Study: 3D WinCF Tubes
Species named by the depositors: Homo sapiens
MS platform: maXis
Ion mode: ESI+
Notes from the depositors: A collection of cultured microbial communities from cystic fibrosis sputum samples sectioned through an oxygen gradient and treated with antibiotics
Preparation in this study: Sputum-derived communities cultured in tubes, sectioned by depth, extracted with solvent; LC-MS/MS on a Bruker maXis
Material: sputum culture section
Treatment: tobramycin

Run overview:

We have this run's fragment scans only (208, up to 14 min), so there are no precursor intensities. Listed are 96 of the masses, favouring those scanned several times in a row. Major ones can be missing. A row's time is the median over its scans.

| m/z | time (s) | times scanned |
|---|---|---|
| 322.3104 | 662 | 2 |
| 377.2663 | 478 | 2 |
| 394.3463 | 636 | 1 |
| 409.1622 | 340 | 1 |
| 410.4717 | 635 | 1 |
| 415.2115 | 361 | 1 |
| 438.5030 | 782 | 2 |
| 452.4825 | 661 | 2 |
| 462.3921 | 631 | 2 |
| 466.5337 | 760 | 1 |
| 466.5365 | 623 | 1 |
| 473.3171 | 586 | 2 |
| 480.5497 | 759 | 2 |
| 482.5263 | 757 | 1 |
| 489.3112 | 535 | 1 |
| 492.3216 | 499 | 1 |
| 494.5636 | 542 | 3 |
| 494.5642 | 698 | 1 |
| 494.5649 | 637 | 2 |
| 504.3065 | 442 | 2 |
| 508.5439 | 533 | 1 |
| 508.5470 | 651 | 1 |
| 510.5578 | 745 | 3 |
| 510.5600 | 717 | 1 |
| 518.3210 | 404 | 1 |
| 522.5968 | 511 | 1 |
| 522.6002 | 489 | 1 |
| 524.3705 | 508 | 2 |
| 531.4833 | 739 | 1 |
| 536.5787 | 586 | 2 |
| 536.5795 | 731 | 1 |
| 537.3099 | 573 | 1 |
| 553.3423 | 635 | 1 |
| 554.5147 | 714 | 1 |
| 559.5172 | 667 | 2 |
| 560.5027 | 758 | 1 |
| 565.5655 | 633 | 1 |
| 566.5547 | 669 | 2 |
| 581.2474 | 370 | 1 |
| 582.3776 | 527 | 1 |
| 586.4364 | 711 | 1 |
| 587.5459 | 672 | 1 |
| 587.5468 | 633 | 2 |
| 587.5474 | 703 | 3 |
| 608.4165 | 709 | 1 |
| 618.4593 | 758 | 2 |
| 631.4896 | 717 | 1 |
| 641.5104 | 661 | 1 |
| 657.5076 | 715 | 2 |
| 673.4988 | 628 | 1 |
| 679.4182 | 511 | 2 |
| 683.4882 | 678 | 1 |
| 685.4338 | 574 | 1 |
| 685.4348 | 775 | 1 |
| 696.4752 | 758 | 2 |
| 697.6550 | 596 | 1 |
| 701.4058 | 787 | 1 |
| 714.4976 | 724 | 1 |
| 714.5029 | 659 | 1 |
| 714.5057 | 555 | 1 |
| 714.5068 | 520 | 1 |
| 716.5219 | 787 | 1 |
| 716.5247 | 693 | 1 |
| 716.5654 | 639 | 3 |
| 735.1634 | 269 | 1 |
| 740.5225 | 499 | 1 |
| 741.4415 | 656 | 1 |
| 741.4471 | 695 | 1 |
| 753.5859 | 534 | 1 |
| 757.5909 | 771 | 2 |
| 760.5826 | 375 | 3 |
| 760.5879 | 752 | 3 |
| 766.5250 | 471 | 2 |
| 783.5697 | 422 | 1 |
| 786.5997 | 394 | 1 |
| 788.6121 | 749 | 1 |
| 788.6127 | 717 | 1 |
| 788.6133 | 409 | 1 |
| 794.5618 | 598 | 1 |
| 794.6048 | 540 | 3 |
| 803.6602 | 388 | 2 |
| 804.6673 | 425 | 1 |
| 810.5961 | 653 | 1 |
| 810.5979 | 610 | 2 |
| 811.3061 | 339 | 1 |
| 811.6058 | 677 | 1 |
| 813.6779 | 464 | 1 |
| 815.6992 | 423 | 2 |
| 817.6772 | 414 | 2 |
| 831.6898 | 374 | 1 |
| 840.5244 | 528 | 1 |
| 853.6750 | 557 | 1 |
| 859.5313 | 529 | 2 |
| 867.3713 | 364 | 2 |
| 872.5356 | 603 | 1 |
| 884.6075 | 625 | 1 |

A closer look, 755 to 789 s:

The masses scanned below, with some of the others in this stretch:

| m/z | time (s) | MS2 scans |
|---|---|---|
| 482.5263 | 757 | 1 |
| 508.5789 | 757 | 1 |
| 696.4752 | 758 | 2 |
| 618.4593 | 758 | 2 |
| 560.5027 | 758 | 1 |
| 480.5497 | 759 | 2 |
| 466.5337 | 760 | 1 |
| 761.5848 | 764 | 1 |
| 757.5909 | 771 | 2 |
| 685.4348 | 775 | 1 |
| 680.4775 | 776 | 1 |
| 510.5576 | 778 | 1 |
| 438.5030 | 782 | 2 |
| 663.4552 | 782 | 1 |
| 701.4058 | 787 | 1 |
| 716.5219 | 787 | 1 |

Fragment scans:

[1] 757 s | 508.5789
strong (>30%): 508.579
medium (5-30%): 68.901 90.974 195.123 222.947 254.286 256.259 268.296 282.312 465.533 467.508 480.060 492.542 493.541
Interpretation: Best ion formula, uncertain: C35H74N+. A better scan would help confirm this. Much of the strong signal is not assigned to this ion.

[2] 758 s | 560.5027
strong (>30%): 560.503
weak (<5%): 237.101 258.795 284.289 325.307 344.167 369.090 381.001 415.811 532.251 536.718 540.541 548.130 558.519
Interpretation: Ion formula C34H67NNaO3+; adduct and structure open. This ion alone may not settle the call.

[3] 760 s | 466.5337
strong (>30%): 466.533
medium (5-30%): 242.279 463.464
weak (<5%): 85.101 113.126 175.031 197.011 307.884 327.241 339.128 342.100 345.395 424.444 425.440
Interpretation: Best ion formula, uncertain: C32H68N+. A better scan would help confirm this.

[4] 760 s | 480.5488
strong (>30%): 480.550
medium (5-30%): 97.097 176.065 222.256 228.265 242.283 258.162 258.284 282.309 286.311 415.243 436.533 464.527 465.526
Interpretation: Best ion formula, uncertain: C33H70N+. A better scan would help confirm this. Much of the strong signal is not assigned to this ion.

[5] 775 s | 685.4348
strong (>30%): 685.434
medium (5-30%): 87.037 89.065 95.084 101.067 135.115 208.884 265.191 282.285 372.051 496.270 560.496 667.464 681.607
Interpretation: Ion formula C42H63NaO4P+; adduct and structure open. This ion alone may not settle the call.

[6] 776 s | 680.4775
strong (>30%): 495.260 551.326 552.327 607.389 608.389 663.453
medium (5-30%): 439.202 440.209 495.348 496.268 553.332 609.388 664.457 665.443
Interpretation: Best ion formula, uncertain: C42H67NO4P+. Likely class: Organic phosphoric acids and derivatives.
Assigned peaks: 439.202: C26H32O4P+ | 495.260: C30H40O4P+ | 551.326: C34H48O4P+ | 607.389: C38H56O4P+ | 608.389: C37H55NO4P+ | 663.453: C42H64O4P+

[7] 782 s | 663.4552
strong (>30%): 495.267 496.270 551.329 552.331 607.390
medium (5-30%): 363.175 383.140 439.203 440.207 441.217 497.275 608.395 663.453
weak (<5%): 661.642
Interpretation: C42H63O4P, seen as [M+H]+. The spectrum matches Tris(2,4-di-tert-butylphenyl)phosphate, CC(C)(C)c1ccc(OP(=O)(Oc2ccc(C(C)(C)C)cc2C(C)(C)C)Oc2ccc(C(C)(C)C)cc2C(C)(C)C)c(C(C)(C)C)c1 (MSI level 2).
Assigned peaks: 383.140: C22H24O4P+ | 439.203: C26H32O4P+ | 495.267: C30H40O4P+ | 551.329: C34H48O4P+ | 607.390: C38H56O4P+ | 663.453: C42H64O4P+ (precursor)

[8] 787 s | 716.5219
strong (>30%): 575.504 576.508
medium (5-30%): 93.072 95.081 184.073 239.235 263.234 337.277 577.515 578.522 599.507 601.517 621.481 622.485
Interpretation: Ion formula C39H75NO8P+; adduct and structure open.
Assigned peaks: 239.235: C16H31O+ | 263.234: C18H31O+ | 575.504: C37H67O4+ | 577.515: C37H69O4+ | 621.481: C34H70O7P+

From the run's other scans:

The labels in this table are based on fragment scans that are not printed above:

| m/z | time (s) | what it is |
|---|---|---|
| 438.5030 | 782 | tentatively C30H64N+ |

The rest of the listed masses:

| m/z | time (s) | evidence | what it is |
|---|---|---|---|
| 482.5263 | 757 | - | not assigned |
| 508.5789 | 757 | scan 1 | tentatively C35H74N+ (the spectrum may be mixed) |
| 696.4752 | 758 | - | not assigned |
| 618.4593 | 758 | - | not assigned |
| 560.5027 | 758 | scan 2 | probably C34H67NNaO3+ |
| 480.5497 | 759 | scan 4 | tentatively C33H70N+ (the spectrum may be mixed) |
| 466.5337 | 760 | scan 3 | tentatively C32H68N+ |
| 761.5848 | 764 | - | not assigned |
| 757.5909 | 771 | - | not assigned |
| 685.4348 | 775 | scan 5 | probably C42H63NaO4P+ |
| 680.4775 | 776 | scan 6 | tentatively C42H67NO4P+ |
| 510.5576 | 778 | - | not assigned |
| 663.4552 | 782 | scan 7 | putatively Tris(2,4-di-tert-butylphenyl)phosphate, C42H63O4P [M+H]+, usually a lab contaminant |
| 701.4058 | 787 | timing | probably [M+K]+ of the molecule that gives 663.4552 (putatively Tris(2,4-di-tert-butylphenyl)phosphate), usually a lab contaminant |
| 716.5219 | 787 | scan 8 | C39H75NO8P+ |

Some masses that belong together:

- At 782 s, 2 masses probably come from one molecule, putatively Tris(2,4-di-tert-butylphenyl)phosphate (C42H63O4P), usually a lab contaminant: 663.4552 [M+H]+ and 701.4058 [M+K]+.